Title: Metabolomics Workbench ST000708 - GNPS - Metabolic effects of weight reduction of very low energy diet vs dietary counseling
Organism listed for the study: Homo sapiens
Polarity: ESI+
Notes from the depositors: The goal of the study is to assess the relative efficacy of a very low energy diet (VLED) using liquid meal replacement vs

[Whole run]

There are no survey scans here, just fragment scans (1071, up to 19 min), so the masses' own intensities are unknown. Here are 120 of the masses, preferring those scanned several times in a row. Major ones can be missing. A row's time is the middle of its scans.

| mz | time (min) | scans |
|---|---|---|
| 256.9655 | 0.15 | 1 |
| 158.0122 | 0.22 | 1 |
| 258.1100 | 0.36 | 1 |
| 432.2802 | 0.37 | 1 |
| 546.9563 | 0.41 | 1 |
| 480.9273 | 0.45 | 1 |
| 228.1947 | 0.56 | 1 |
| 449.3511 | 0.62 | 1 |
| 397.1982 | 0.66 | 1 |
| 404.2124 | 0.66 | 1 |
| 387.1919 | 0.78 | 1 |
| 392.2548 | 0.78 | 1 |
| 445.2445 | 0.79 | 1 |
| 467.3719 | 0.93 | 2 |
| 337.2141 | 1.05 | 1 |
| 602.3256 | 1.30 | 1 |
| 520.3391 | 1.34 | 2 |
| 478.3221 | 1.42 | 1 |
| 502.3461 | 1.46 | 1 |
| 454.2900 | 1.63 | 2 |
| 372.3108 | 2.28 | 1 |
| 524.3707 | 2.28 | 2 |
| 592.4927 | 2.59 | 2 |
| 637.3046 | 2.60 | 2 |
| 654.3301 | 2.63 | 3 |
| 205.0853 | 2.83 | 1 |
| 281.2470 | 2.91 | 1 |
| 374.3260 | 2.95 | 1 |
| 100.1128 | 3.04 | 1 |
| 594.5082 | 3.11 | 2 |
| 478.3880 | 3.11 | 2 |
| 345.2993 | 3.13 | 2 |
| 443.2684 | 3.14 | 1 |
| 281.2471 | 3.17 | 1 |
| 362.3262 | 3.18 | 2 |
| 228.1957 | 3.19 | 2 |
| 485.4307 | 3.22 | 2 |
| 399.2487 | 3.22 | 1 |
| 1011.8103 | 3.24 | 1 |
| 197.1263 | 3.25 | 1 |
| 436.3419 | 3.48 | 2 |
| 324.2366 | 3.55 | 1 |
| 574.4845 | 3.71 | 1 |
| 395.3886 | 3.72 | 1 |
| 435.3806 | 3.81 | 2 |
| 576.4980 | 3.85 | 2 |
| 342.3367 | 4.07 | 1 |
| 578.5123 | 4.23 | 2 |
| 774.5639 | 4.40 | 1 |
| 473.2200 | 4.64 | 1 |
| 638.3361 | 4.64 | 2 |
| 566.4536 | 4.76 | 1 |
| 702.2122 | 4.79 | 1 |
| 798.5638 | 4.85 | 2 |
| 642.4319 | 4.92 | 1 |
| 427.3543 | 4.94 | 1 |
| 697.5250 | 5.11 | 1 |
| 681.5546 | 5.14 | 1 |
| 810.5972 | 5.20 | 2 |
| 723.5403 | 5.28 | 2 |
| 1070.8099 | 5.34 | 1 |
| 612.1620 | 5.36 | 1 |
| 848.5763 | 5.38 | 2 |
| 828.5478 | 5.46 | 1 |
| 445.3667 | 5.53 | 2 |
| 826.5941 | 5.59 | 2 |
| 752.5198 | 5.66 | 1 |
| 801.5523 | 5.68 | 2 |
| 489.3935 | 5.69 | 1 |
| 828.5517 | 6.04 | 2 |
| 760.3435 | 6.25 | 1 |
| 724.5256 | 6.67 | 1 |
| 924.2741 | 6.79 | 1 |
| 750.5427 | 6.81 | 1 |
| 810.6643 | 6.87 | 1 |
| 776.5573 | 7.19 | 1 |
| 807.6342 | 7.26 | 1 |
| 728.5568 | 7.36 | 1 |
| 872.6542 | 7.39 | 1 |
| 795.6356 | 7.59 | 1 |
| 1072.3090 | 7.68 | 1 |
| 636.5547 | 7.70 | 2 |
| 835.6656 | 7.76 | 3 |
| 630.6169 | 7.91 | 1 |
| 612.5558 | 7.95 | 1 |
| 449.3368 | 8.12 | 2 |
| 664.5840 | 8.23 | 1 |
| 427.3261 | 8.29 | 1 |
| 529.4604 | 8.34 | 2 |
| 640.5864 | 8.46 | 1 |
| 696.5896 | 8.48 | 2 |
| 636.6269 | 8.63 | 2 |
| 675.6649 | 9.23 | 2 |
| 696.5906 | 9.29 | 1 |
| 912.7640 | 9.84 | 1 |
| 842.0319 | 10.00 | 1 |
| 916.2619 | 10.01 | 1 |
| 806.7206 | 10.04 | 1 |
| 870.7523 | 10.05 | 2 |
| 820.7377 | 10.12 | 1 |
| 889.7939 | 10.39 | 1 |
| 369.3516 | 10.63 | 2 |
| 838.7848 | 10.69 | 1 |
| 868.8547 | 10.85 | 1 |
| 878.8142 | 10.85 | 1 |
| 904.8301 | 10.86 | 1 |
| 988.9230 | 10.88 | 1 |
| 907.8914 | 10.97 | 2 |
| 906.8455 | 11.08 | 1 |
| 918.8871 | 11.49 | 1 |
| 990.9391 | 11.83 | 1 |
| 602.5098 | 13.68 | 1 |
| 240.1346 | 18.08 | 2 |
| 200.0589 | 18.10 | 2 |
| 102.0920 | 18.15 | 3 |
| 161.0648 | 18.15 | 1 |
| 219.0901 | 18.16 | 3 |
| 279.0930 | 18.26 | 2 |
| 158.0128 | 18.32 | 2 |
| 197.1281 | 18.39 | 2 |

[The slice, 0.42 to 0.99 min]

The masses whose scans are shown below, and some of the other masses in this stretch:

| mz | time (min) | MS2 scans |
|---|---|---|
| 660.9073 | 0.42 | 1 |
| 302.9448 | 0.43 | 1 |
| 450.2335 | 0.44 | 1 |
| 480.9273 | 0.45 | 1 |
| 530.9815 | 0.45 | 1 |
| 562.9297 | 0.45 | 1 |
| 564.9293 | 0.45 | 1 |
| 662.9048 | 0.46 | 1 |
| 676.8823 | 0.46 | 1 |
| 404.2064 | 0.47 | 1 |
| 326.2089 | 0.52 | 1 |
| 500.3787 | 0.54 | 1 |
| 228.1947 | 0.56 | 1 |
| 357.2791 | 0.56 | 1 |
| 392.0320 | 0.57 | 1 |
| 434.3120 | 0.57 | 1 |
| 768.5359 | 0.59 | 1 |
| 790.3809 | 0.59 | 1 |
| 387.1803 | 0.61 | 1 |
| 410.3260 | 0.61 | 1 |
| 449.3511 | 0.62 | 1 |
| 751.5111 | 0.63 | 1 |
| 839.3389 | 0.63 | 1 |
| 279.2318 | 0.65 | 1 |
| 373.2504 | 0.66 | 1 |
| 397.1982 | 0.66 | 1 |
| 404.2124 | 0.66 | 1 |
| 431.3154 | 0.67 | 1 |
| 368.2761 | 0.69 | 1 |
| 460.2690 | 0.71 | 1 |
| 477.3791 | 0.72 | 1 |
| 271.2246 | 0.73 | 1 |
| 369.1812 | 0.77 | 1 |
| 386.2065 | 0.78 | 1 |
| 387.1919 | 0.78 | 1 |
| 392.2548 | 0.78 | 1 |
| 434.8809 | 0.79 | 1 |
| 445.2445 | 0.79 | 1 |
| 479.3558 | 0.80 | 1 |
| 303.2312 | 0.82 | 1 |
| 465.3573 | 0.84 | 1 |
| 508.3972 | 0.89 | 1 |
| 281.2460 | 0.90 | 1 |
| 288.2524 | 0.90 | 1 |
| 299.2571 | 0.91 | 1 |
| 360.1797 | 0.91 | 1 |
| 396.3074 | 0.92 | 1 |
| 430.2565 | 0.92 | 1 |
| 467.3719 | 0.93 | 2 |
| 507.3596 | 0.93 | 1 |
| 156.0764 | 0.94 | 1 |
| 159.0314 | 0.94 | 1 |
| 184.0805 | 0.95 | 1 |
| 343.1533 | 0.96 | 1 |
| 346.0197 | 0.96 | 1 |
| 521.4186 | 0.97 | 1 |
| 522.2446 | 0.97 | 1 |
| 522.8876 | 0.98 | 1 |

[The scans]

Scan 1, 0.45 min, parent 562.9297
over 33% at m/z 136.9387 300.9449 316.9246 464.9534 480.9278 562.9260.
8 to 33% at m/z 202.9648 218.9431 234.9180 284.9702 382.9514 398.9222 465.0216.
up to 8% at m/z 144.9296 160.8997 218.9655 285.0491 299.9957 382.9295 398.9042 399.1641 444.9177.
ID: Likely inorganic or metal-containing ion. Estimated probability 0.80.

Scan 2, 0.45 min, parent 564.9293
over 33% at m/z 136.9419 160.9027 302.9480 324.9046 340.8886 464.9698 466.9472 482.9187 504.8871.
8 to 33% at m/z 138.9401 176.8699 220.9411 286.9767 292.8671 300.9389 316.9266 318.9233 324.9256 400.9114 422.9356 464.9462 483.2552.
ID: Likely inorganic or metal-containing ion. Estimated probability 0.65.

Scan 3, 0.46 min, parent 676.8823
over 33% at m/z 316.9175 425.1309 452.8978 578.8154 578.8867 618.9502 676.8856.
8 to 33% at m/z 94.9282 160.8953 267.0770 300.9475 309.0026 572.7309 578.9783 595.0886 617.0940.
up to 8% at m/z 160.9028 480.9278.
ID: Likely inorganic or metal-containing ion. Estimated probability 0.65.

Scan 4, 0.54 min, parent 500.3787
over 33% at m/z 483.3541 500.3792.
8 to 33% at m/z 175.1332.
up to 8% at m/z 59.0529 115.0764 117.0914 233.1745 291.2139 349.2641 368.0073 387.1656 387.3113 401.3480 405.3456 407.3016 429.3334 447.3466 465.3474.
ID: [M+NH4]+ of C24H50O9; a weak lead is PPG (8), CC(O)COC(C)COC(C)COC(C)COC(C)COC(C)COC(C)COC(C)CO or something close to it. Estimated probability 0.65. Class: Organooxygen compounds.
Possible structures for C24H50O9 [M+NH4]+ (probability):
PPG (8), CC(O)COC(C)COC(C)COC(C)COC(C)COC(C)COC(C)COC(C)CO 19%
CC(O)COC(C)COC(C)COC(C)COCC(C)OCC(C)OCC(C)OCC(C)O 7%
OCCCOCCCOCCCOCCCOCCCOCCCOCCCOCCCO 6%
other 68%
Annotated peaks:
m/z 117.0914 C6H13O2+
m/z 175.1332 C9H19O3+
m/z 233.1745 C12H25O4+
m/z 387.3113 C22H43O5+
m/z 483.3541 C24H51O9+ (NH3 lost)
m/z 500.3792 precursor

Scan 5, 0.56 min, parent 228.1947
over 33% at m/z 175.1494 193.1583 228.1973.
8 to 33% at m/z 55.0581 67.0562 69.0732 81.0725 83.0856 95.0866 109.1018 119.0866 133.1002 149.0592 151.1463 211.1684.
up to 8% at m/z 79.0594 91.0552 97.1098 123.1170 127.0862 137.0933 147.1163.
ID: Ion formula C13H26NO2+; adduct and structure open.

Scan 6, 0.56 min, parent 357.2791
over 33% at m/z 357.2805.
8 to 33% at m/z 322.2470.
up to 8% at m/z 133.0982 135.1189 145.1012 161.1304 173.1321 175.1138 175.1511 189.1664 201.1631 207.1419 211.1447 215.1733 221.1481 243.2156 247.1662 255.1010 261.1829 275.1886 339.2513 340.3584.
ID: Best ion formula, uncertain: C24H37O2+.

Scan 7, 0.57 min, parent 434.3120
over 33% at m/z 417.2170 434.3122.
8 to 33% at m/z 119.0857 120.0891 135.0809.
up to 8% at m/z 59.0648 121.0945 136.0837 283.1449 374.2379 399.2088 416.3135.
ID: Fragments with one fitting formula: 135.0809 C9H11O+, 119.0857 C9H11+.

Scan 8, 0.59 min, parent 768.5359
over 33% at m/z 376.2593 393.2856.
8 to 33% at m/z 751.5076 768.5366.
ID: Best ion formula, uncertain: C42H70N7O6+. This ion alone may not settle the call. Estimated probability 0.70.
Annotated peaks:
m/z 376.2593 C21H34N3O3+
m/z 393.2856 C21H37N4O3+
m/z 751.5076 C42H67N6O6+ (NH3 lost)
m/z 768.5366 precursor

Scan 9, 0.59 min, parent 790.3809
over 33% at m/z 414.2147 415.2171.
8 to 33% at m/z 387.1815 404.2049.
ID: Best ion formula, uncertain: C44H56NO12+. This ion alone may not settle the call. Estimated probability 0.70.
Annotated peaks:
m/z 387.1815 C22H27O6+
m/z 404.2049 C22H30NO6+
m/z 415.2171 C17H35O11+

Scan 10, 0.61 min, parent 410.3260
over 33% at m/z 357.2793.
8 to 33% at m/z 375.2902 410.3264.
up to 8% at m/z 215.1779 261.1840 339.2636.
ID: Losses from the precursor: H2O + NH3 to 375.2902. Ranked ion formulas (unconfirmed): C24H44NO4+ 0.78. Under C24H44NO4+: fragment formulas: 375.2902 C24H39O3+, 357.2793 C24H37O2+.

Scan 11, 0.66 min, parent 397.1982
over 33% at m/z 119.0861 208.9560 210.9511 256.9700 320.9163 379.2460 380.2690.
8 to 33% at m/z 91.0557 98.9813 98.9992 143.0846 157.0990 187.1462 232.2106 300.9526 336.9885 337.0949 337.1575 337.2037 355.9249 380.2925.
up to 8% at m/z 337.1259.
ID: Fragments with one fitting formula: 143.0846 C11H11+, 119.0861 C9H11+.

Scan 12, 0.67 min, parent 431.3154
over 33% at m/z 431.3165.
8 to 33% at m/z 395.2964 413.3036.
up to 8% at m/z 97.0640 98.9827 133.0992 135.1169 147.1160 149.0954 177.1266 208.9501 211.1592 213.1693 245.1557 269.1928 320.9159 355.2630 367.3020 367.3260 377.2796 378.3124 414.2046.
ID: Ion formula C27H43O4+; adduct and structure open. This scan alone may not settle the call. Estimated probability 0.97.
Annotated peaks:
m/z 97.0640 C6H9O+
m/z 135.1169 C10H15+
m/z 147.1160 C11H15+
m/z 149.0954 C10H13O+
m/z 177.1266 C12H17O+
m/z 355.2630 C24H35O2+ (C3H8O2 lost)
m/z 395.2964 C27H39O2+ (2 H2O lost)
m/z 413.3036 C27H41O3+ (H2O lost)
m/z 431.3165 precursor

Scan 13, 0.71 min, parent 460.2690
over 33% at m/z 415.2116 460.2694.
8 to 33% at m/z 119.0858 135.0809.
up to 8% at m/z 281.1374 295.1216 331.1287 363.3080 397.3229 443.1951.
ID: Best ion formula, uncertain: C26H38NO6+. Estimated probability 0.59.
Annotated peaks:
m/z 119.0858 C9H11+
m/z 135.0809 C9H11O+
m/z 281.1374 C15H21O5+
m/z 415.2116 C24H31O6+ (C2H7N lost)
m/z 460.2694 precursor

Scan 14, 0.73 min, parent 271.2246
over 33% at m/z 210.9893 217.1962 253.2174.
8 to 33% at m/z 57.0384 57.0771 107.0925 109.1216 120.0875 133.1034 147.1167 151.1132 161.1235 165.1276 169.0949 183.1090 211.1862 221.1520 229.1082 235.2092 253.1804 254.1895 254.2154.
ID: Best ion formula, uncertain: C16H31O3+. This scan alone may not settle the call.

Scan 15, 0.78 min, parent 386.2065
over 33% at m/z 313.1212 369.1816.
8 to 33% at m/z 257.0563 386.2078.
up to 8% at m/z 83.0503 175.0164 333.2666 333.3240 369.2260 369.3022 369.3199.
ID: Best ion formula, uncertain: C19H33NO5P+. Estimated probability 0.57.
Annotated peaks:
m/z 175.0164 C6H8O4P+
m/z 257.0563 C11H14O5P+
m/z 313.1212 C15H22O5P+ (C4H11N lost)
m/z 369.1816 C19H30O5P+ (NH3 lost)
m/z 386.2078 precursor

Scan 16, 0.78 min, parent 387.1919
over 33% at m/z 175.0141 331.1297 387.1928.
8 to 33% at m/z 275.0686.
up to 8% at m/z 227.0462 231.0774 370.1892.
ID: Best ion formula, uncertain: C21H27N2O5+. This scan alone may not settle the call. Estimated probability 0.67.
Annotated peaks:
m/z 231.0774 C12H11N2O3+
m/z 331.1297 C17H19N2O5+ (C4H8 lost)
m/z 387.1928 precursor

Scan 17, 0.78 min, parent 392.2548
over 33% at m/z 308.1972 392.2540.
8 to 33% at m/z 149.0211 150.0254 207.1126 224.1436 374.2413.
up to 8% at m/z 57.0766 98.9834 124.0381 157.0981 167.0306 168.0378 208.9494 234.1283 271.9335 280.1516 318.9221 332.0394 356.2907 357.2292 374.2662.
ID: Ion C21H34N3O4+, likely [M+H]+ of C21H33N3O4; structure open. Estimated probability 0.89. Class: Benzene and substituted derivatives. This scan alone may not settle the call.
Annotated peaks:
m/z 157.0981 C7H13N2O2+
m/z 207.1126 C11H15N2O2+
m/z 308.1972 C16H26N3O3+ (C5H8O lost)
m/z 392.2540 precursor

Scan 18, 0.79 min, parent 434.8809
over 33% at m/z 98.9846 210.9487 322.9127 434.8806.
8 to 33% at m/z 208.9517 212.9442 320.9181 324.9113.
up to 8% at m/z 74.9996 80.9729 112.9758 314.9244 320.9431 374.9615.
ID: Likely inorganic or metal-containing ion. Estimated probability 0.80.

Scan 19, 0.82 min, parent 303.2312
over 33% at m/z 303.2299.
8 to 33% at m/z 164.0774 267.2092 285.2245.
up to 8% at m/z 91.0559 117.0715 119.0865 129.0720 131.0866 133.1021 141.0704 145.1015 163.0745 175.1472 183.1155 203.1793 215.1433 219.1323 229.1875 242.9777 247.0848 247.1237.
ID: Ion formula C20H31O2+; adduct and structure open.

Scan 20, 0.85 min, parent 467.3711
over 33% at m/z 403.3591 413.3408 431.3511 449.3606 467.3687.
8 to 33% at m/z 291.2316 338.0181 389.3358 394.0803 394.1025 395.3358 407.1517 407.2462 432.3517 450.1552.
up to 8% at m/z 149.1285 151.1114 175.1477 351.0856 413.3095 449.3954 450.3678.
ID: Losses from the precursor: H2O to 449.3606, 2 H2O to 431.3511, 3 H2O to 413.3408. Ranked ion formulas (unconfirmed): C28H51O5+ 0.93. Under C28H51O5+: fragments: 449.3606 C28H49O4+, 431.3511 C28H47O3+, 413.3408 C28H45O2+, 403.3591 C27H47O2+, 291.2316 C19H31O2+, 175.1477 C13H19+, 151.1114 C10H15O+.

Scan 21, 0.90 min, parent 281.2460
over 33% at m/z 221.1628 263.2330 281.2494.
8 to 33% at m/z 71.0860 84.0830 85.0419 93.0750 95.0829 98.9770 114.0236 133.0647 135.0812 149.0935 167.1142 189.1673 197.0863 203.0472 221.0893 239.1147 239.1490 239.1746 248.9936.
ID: Fragments with one fitting formula: 71.0860 C5H11+.

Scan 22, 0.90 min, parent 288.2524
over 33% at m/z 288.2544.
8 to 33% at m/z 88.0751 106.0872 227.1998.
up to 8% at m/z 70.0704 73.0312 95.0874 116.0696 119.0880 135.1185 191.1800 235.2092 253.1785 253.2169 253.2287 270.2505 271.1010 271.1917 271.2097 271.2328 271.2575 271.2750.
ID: Ion formula C16H34NO3+; adduct and structure open. This scan alone may not settle the call.

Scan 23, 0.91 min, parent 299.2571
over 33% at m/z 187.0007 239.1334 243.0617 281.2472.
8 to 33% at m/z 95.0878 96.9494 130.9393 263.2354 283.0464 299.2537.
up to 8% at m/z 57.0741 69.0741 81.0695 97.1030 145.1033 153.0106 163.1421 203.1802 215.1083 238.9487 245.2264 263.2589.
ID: Ion C18H35O3+, likely [M+H]+ of C18H34O3; structure open.

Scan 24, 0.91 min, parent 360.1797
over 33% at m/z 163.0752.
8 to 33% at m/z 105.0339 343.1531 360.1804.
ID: [M+NH4]+ of C20H22O5; a weak lead is Di(propylene glycol) dibenzoate, CC(COCC(C)OC(=O)c1ccccc1)OC(=O)c1ccccc1 or something close to it. Estimated probability 0.58.
Possible structures for C20H22O5 [M+NH4]+ (probability):
Di(propylene glycol) dibenzoate, CC(COCC(C)OC(=O)c1ccccc1)OC(=O)c1ccccc1 40%
3-(3-benzoyloxypropoxy)propyl benzoate, O=C(OCCCOCCCOC(=O)c1ccccc1)c1ccccc1 8%
2-(2-benzoyloxypropoxy)propyl benzoate, CC(COC(=O)c1ccccc1)OCC(C)OC(=O)c1ccccc1 4%
2-(1-benzoyloxypropan-2-yloxy)propyl benzoate, CC(COC(=O)c1ccccc1)OC(C)COC(=O)c1ccccc1 3%
other 45%
Annotated peaks:
m/z 105.0339 C7H5O+
m/z 163.0752 C10H11O2+
m/z 343.1531 C20H23O5+ (NH3 lost)
m/z 360.1804 precursor

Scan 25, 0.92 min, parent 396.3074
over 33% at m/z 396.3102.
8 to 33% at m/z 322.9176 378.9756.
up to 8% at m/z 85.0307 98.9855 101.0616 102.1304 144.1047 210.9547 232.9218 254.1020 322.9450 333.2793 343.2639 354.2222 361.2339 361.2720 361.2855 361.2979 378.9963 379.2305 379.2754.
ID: Losses from the precursor: H2O + NH3 to 361.2720.

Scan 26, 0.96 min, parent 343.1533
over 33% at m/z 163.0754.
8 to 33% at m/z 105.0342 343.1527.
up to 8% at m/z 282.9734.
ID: Appears at about the same time as scan 24, and together they fit one molecule, C20H22O5, as [M+NH4]+ there and [M+H]+ here. [M+H]+ of C20H22O5; best candidate, uncertain: Di(propylene glycol) dibenzoate, CC(COCC(C)OC(=O)c1ccccc1)OC(=O)c1ccccc1. Estimated probability 0.69.
Possible structures for C20H22O5 [M+H]+ (probability):
Di(propylene glycol) dibenzoate, CC(COCC(C)OC(=O)c1ccccc1)OC(=O)c1ccccc1 69%
2-(2-benzoyloxypropoxy)propyl benzoate, CC(COC(=O)c1ccccc1)OCC(C)OC(=O)c1ccccc1 9%
3-(3-benzoyloxypropoxy)propyl benzoate, O=C(OCCCOCCCOC(=O)c1ccccc1)c1ccccc1 8%
2-(1-benzoyloxypropan-2-yloxy)propyl benzoate, CC(COC(=O)c1ccccc1)OC(C)COC(=O)c1ccccc1 8%
other 6%
Annotated peaks:
m/z 105.0342 C7H5O+
m/z 163.0754 C10H11O2+
m/z 343.1527 precursor

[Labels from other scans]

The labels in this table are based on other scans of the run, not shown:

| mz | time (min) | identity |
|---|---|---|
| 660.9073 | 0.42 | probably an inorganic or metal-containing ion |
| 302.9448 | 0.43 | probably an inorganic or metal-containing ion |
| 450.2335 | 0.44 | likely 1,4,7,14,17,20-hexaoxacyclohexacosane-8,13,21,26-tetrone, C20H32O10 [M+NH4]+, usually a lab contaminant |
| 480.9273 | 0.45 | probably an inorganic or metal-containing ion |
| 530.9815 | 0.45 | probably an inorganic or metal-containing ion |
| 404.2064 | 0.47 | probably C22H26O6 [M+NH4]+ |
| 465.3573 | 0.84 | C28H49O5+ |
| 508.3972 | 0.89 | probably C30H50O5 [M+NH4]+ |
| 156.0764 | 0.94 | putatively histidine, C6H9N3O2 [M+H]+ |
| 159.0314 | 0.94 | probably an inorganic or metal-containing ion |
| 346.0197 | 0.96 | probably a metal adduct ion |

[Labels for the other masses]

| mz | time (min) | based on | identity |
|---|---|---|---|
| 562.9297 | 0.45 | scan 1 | probably an inorganic or metal-containing ion |
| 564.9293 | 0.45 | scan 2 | probably an inorganic or metal-containing ion |
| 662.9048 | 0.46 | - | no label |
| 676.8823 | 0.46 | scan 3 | probably an inorganic or metal-containing ion |
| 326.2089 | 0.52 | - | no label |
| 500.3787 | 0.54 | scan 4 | tentatively PPG (8) or an isomer, C24H50O9 [M+NH4]+, usually a lab contaminant |
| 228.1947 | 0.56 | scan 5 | probably C13H26NO2+ |
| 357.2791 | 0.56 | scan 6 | tentatively C24H37O2+ |
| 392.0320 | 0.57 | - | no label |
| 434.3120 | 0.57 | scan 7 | no label |
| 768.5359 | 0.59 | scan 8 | tentatively C42H70N7O6+ |
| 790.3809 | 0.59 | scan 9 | tentatively C44H56NO12+ |
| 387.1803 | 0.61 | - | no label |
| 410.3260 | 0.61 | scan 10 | no label |
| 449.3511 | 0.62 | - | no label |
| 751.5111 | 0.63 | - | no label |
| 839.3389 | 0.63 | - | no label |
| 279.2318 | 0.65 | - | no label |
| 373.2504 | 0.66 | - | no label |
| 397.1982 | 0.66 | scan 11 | no label |
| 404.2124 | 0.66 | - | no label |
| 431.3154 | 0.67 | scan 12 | probably C27H43O4+ |
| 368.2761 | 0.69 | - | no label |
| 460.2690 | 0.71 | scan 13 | tentatively C26H38NO6+ |
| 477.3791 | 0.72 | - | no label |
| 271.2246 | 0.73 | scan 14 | tentatively C16H31O3+ |
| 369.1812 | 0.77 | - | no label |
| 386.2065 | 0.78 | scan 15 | tentatively C19H33NO5P+ |
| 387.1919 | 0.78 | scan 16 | tentatively C21H27N2O5+ |
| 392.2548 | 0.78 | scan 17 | probably C21H33N3O4 [M+H]+ |
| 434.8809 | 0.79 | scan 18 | probably an inorganic or metal-containing ion |
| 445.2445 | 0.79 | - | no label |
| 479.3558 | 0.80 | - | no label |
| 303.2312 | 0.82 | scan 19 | probably C20H31O2+ |
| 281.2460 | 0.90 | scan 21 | no label |
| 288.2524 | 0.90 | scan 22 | probably C16H34NO3+ |
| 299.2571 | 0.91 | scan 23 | probably C18H34O3 [M+H]+ |
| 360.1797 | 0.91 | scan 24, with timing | probably [M+NH4]+ of the molecule that gives 343.1533 (tentatively Di(propylene glycol) dibenzoate), usually a lab contaminant |
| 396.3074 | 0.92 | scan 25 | no label |
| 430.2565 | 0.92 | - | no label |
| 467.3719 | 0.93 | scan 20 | no label |
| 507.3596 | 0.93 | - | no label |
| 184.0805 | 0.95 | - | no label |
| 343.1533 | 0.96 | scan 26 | tentatively Di(propylene glycol) dibenzoate, C20H22O5 [M+H]+, usually a lab contaminant |
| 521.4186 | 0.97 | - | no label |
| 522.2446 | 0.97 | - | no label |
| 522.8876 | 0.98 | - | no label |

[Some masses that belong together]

- At 0.96 min, 2 masses probably come from one molecule, tentatively Di(propylene glycol) dibenzoate (C20H22O5), usually a lab contaminant: 343.1533 [M+H]+ and 360.1797 [M+NH4]+.